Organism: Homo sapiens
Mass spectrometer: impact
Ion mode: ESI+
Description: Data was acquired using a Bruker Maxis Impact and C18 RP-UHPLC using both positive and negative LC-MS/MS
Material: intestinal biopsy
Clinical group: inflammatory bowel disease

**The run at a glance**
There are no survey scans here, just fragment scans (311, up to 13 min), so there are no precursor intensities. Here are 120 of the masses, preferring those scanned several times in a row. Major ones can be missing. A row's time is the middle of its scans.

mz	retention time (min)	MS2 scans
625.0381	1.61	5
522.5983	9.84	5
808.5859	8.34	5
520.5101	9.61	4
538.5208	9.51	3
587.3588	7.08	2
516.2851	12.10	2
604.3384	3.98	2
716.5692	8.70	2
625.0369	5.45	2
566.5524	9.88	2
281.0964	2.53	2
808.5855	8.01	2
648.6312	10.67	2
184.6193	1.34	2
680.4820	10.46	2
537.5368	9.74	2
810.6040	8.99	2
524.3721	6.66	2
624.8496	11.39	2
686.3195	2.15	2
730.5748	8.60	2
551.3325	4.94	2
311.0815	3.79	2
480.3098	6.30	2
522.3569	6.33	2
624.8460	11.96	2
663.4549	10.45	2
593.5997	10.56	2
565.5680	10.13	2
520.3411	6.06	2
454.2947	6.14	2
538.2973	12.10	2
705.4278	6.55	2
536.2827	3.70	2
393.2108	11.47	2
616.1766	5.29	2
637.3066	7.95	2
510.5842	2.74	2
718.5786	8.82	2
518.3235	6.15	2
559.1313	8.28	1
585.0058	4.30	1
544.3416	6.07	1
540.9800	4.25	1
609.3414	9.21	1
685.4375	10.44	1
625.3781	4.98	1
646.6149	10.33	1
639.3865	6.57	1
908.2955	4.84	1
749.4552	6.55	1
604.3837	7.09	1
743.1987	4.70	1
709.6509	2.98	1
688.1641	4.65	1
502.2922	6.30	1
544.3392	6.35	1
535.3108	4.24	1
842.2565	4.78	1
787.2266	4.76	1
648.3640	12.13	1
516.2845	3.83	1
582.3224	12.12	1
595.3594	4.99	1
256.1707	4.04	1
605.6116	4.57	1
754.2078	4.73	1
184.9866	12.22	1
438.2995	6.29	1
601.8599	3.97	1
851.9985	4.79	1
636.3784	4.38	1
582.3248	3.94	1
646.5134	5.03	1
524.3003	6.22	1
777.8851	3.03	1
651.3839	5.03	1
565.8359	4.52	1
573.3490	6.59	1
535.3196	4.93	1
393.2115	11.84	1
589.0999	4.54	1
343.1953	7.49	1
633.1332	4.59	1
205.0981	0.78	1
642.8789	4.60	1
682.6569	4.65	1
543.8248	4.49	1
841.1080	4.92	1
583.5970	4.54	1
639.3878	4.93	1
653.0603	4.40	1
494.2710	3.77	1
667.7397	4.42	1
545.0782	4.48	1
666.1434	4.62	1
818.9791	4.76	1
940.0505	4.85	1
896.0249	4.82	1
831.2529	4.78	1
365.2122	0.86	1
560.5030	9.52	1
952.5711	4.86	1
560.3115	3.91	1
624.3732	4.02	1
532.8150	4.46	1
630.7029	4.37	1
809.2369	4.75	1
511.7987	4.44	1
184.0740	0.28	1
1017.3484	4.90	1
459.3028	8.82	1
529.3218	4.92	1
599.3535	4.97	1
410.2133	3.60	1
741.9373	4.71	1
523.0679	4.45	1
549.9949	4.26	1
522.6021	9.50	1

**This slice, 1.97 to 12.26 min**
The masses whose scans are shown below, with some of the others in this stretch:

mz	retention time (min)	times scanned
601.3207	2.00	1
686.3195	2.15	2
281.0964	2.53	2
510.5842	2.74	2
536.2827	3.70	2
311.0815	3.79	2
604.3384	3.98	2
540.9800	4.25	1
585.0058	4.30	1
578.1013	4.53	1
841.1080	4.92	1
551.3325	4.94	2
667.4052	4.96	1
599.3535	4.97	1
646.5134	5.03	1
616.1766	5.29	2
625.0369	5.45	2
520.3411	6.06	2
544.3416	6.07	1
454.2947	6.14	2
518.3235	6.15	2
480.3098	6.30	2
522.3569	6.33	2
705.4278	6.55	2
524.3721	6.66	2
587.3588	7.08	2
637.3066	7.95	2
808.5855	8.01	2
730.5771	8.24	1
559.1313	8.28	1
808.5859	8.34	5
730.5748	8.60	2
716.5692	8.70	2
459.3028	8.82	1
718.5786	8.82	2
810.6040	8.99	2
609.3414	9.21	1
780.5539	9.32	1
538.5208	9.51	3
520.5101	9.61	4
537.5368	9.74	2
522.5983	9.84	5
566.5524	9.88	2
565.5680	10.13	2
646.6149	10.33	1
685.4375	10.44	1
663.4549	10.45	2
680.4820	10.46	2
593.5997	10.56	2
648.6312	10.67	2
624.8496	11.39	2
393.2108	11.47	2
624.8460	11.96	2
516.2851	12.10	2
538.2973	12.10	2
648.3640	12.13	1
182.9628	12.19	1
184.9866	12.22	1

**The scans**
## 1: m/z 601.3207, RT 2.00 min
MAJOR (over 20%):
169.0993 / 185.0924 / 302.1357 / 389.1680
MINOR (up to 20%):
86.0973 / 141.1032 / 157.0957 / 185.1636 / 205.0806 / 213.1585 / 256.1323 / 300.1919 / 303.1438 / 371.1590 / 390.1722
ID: Likely formula C26H44N6O10 ([M+H]+, ion C26H45N6O10+). Confidence 0.91.
Peaks: 389.1680 C15H25N4O8+ | 302.1357 C12H20N3O6+ | 185.0924 C8H13N2O3+ | 141.1032 C7H13N2O+ | 86.0973 C5H12N+

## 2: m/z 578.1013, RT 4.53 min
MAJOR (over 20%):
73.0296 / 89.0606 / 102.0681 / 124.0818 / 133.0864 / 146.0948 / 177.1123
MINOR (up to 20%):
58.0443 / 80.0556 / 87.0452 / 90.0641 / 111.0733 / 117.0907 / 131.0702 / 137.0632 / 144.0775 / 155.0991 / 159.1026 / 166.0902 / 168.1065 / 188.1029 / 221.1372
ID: Level 4: C25H18FN7O7P+.
Peaks: 87.0452 C4H7O2+ | 73.0296 C3H5O2+

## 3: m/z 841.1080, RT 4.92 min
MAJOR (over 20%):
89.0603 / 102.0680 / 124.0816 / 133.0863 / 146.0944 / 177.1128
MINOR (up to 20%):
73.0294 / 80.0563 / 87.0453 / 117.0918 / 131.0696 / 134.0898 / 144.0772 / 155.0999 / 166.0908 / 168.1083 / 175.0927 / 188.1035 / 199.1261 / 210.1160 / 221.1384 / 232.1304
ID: Small ions: 117.0918 C6H13O2+, 89.0603 C4H9O2+.

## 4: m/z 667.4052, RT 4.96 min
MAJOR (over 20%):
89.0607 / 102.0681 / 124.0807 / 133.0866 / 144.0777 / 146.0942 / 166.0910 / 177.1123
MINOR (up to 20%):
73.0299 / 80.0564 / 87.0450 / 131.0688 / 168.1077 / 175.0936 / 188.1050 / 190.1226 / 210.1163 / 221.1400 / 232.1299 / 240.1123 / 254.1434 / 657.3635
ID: Unassigned.

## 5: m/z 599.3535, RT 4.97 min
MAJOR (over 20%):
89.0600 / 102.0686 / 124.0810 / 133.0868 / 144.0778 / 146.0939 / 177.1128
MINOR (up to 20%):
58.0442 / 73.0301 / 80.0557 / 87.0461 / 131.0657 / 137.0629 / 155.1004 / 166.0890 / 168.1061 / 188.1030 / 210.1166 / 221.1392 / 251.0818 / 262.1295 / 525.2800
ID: Small ions: 89.0600 C4H9O2+.

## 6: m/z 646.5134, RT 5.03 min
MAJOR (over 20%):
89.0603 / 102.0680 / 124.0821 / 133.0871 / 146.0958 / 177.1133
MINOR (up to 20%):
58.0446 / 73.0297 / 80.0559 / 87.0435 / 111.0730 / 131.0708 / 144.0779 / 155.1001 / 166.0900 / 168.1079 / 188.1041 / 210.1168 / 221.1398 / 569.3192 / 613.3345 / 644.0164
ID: Small ions: 131.0708 C6H11O3+, 89.0603 C4H9O2+.

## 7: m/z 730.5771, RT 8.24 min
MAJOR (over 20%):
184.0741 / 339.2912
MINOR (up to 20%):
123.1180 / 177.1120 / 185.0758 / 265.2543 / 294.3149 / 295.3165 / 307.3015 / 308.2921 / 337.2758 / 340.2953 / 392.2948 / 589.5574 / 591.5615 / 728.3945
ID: Ion formula C41H81NO7P+; adduct and structure open. Confidence 0.91.
Peaks: 589.5574 C39H73O3+ | 339.2912 C21H39O3+ | 337.2758 C21H37O3+ | 307.3015 C21H39O+ | 265.2543 C18H33O+ | 184.0741 C5H15NO4P+ | 123.1180 C9H15+

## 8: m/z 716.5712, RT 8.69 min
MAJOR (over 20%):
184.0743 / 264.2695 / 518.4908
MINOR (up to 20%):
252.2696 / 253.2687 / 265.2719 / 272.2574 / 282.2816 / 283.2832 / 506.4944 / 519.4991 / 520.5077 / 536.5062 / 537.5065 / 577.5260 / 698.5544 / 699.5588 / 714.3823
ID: [M+H]+ of HexCer 34:1;O3, C40H77NO9; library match, given at the level the spectrum supports.
Peaks: 536.5062 C34H66NO3+ | 506.4944 C33H64NO2+ | 264.2695 C18H34N+ | 252.2696 C17H34N+

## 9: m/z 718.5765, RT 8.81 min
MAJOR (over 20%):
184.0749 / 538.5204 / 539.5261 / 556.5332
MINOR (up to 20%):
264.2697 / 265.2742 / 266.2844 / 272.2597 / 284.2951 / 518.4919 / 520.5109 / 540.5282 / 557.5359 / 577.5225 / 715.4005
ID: [M+H]+ of PC O-32:1, C40H80NO7P (rule-based lipid annotation).
Peaks: 577.5225 C37H69O4+ | 556.5332 C34H70NO4+ | 538.5204 C34H68NO3+ | 520.5109 C34H66NO2+ | 284.2951 C18H38NO+ | 272.2597 C16H34NO2+ | 266.2844 C18H36N+ | 264.2697 C18H34N+ | 184.0749 C5H15NO4P+

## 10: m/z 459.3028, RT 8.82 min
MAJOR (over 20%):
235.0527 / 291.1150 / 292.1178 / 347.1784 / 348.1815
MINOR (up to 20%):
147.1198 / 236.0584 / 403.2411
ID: Likely formula C28H43O3P ([M+H]+, ion C28H44O3P+). Confidence 0.91.
Peaks: 403.2411 C24H36O3P+ | 347.1784 C20H28O3P+ | 291.1150 C16H20O3P+ | 235.0527 C12H12O3P+
Structure candidates for C28H43O3P [M+H]+, most likely first: 0.49 bis(2,4-ditert-butylphenyl) hydrogen phosphite, CC(C)(C)c1ccc(OP(O)Oc2ccc(C(C)(C)C)cc2C(C)(C)C)c(C(C)(C)C)c1 | 0.03 bis(3,5-ditert-butylphenyl) hydrogen phosphite, CC(C)(C)c1cc(OP(O)Oc2cc(C(C)(C)C)cc(C(C)(C)C)c2)cc(C(C)(C)C)c1 | 0.03 bis(3,4-ditert-butylphenyl) hydrogen phosphite, CC(C)(C)c1ccc(OP(O)Oc2ccc(C(C)(C)C)c(C(C)(C)C)c2)cc1C(C)(C)C | 0.45 none of these

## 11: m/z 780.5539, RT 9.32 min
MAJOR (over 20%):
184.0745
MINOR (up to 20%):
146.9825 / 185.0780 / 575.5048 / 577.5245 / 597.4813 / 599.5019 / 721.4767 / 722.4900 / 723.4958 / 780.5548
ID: Ion formula probably C42H80NNaO8P+. Confidence 0.62. Class: Glycerophospholipids.
Peaks: 780.5548 C42H80NNaO8P+ (precursor) | 723.4958 C39H73NaO8P+ | 146.9825 C2H5NaO4P+

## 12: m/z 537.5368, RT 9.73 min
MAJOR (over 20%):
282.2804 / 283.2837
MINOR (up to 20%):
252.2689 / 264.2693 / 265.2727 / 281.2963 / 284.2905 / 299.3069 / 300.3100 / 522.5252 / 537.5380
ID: Ion formula probably C34H69N2O2+. Confidence 0.63.
Peaks: 537.5380 C34H69N2O2+ (precursor) | 299.3069 C18H39N2O+ | 282.2804 C18H36NO+ | 281.2963 C18H37N2+ | 264.2693 C18H34N+
Structure candidates for C34H68N2O2 [M+H]+, most likely first: 0.33 N-[2-(hexadecanoylamino)ethyl]hexadecanamide, CCCCCCCCCCCCCCCC(=O)NCCNC(=O)CCCCCCCCCCCCCCC | 0.04 N-(2-aminoethyl)-N-hexadecanoylhexadecanamide, CCCCCCCCCCCCCCCC(=O)N(CCN)C(=O)CCCCCCCCCCCCCCC | 0.63 none of these

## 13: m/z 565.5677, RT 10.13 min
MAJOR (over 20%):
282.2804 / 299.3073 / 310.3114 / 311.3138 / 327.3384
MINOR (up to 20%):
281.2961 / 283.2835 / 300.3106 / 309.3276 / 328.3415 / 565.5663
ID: [M+H]+ of C36H72N2O2; probably N-[2-(hexadecanoylamino)ethyl]octadecanamide, CCCCCCCCCCCCCCCCCC(=O)NCCNC(=O)CCCCCCCCCCCCCCC or a near isomer. Confidence 0.73.
Peaks: 565.5663 C36H73N2O2+ (precursor) | 327.3384 C20H43N2O+ | 310.3114 C20H40NO+ | 309.3276 C20H41N2+ | 299.3073 C18H39N2O+ | 282.2804 C18H36NO+ | 281.2961 C18H37N2+

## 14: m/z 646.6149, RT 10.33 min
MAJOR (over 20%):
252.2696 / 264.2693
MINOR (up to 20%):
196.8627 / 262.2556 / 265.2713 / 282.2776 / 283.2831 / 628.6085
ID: [M+H]+ of Cer 42:3;O2, C42H79NO3. This scan alone may not settle the call. Confidence 0.92.
Peaks: 264.2693 C18H34N+ | 252.2696 C17H34N+

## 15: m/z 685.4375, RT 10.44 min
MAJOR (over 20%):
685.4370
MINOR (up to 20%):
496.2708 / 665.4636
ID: Ion formula probably C42H63NaO4P+. Another ion of the same compound would help confirm this.

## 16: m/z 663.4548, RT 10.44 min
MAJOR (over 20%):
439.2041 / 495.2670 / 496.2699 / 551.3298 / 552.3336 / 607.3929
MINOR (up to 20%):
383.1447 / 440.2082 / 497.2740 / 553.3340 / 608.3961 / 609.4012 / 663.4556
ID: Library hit: Tris(2,4-di-tert-butylphenyl)phosphate; C42H63O4P; [M+H]+; CC(C)(C)c1ccc(OP(=O)(Oc2ccc(C(C)(C)C)cc2C(C)(C)C)Oc2ccc(C(C)(C)C)cc2C(C)(C)C)c(C(C)(C)C)c1.
Peaks: 663.4556 C42H64O4P+ (precursor) | 607.3929 C38H56O4P+ | 551.3298 C34H48O4P+ | 495.2670 C30H40O4P+ | 439.2041 C26H32O4P+

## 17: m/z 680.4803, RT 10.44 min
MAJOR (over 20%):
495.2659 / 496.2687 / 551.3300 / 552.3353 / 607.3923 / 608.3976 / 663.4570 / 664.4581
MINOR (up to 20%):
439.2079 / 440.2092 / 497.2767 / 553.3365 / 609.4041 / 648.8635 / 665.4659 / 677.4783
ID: Comes out with scan 16, and the two masses fit one molecule, C42H63O4P, as [M+H]+ there and [M+NH4]+ here. [M+NH4]+ of C42H63O4P, probably Tris(2,4-di-tert-butylphenyl)phosphate, CC(C)(C)c1ccc(OP(=O)(Oc2ccc(C(C)(C)C)cc2C(C)(C)C)Oc2ccc(C(C)(C)C)cc2C(C)(C)C)c(C(C)(C)C)c1. Confidence 0.80.
Peaks: 663.4570 C42H64O4P+ | 607.3923 C38H56O4P+ | 551.3300 C34H48O4P+ | 495.2659 C30H40O4P+
Structure candidates for C42H63O4P [M+NH4]+, most likely first: 0.80 Tris(2,4-di-tert-butylphenyl)phosphate, CC(C)(C)c1ccc(OP(=O)(Oc2ccc(C(C)(C)C)cc2C(C)(C)C)Oc2ccc(C(C)(C)C)cc2C(C)(C)C)c(C(C)(C)C)c1 | 0.20 none of these

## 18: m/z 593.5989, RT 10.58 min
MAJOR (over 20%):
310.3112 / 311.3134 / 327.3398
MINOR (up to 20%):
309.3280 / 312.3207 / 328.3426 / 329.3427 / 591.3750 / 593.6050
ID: [M+H]+ of C38H76N2O2; probably CCCCCCCCCCCCCCCCCC(=O)NCCNC(=O)CCCCCCCCCCCCCCCCC or a near isomer. Confidence 0.75. Class: Fatty Acyls.
Peaks: 593.6050 C38H77N2O2+ (precursor) | 310.3112 C20H40NO+ | 309.3280 C20H41N2+

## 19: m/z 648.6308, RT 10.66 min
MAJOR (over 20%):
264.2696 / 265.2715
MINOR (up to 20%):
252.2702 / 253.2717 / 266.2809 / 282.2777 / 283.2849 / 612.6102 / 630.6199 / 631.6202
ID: Tentatively the lipid Cer 42:2;O2 (C42H81NO3, [M+H]+). Confidence 0.61.
Peaks: 630.6199 C42H80NO2+ | 264.2696 C18H34N+ | 252.2702 C17H34N+

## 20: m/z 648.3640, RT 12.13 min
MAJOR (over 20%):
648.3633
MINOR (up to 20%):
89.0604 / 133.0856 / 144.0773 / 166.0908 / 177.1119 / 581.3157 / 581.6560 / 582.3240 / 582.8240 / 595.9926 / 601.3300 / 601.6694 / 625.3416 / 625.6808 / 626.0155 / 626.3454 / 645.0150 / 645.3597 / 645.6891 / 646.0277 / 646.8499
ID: Small ions: 89.0604 C4H9O2+.

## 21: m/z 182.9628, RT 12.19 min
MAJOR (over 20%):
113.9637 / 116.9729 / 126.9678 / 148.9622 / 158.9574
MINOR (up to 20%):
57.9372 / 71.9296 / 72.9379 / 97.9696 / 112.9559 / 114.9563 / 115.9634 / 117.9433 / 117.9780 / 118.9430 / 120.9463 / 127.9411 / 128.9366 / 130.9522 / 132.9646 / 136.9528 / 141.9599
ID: Likely inorganic or metal-containing ion. Confidence 0.80.

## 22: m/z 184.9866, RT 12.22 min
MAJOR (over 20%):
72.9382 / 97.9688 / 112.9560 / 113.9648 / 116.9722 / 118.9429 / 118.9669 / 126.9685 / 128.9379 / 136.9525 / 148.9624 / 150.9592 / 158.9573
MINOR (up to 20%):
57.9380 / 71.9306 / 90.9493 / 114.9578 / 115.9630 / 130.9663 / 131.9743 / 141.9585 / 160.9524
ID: Likely inorganic or metal-containing ion. Confidence 0.80.

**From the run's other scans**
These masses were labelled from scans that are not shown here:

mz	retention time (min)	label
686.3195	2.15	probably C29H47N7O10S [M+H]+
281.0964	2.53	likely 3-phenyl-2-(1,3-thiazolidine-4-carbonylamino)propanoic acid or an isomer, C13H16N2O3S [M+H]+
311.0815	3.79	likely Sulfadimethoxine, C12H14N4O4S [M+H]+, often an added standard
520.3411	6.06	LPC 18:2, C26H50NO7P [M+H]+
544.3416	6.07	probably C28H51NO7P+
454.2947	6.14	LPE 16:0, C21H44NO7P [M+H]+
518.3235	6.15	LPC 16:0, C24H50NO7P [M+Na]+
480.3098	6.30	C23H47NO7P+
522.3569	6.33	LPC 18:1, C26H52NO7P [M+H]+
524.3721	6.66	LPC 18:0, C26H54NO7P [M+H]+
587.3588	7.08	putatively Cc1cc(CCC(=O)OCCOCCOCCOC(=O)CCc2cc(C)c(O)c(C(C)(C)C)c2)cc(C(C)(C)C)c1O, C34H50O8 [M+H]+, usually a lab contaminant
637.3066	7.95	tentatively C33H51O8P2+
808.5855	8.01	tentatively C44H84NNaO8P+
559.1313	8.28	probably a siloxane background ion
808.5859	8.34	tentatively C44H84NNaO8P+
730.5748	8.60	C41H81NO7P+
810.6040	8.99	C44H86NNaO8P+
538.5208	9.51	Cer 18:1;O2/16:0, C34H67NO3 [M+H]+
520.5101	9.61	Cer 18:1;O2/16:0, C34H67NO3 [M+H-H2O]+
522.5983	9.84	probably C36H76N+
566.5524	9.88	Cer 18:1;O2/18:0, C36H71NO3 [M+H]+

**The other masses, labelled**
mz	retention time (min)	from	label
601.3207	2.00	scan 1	probably C26H44N6O10 [M+H]+
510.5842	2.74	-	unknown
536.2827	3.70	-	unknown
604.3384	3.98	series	likely a PEG-type polymer or detergent, one of a series with steps of C2H4O
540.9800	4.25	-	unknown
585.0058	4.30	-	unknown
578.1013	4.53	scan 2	C25H18FN7O7P+
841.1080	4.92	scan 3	unknown
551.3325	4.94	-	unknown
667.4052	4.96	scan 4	unknown
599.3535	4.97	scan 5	unknown
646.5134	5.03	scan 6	unknown
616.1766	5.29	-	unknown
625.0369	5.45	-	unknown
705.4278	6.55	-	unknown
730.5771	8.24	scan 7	C41H81NO7P+
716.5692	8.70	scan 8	putatively HexCer 34:1;O3, C40H77NO9 [M+H]+
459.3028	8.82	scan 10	probably C28H43O3P [M+H]+
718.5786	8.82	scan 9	PC O-32:1, C40H80NO7P [M+H]+
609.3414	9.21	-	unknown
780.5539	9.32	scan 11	tentatively C42H80NNaO8P+
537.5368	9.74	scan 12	tentatively C34H69N2O2+
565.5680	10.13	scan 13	likely N-[2-(hexadecanoylamino)ethyl]octadecanamide or an isomer, C36H72N2O2 [M+H]+, usually a lab contaminant
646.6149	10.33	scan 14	likely Cer 42:3;O2, C42H79NO3 [M+H]+
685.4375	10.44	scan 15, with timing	probably [M+Na]+ of the molecule that gives 663.4549 (putatively Tris(2,4-di-tert-butylphenyl)phosphate), usually a lab contaminant
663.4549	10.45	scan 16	putatively Tris(2,4-di-tert-butylphenyl)phosphate, C42H63O4P [M+H]+, usually a lab contaminant
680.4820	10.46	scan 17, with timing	probably [M+NH4]+ of the molecule that gives 663.4549 (putatively Tris(2,4-di-tert-butylphenyl)phosphate), usually a lab contaminant
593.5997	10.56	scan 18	likely CCCCCCCCCCCCCCCCCC(=O)NCCNC(=O)CCCCCCCCCCCCCCCCC or an isomer, C38H76N2O2 [M+H]+, usually a lab contaminant
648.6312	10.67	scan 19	tentatively Cer 42:2;O2, C42H81NO3 [M+H]+
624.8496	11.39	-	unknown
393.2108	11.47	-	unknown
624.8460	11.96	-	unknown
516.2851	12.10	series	likely a PEG-type polymer or detergent, one of a series with steps of C2H4O
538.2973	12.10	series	likely a PEG-type polymer or detergent, one of a series with steps of C2H4O
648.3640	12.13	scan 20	unknown
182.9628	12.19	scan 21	probably an inorganic or metal-containing ion
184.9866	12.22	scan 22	probably an inorganic or metal-containing ion

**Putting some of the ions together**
- At 10.45 min, 3 masses probably come from one molecule, putatively Tris(2,4-di-tert-butylphenyl)phosphate (C42H63O4P), usually a lab contaminant: 663.4549 [M+H]+, 685.4375 [M+Na]+ and 680.4820 [M+NH4]+.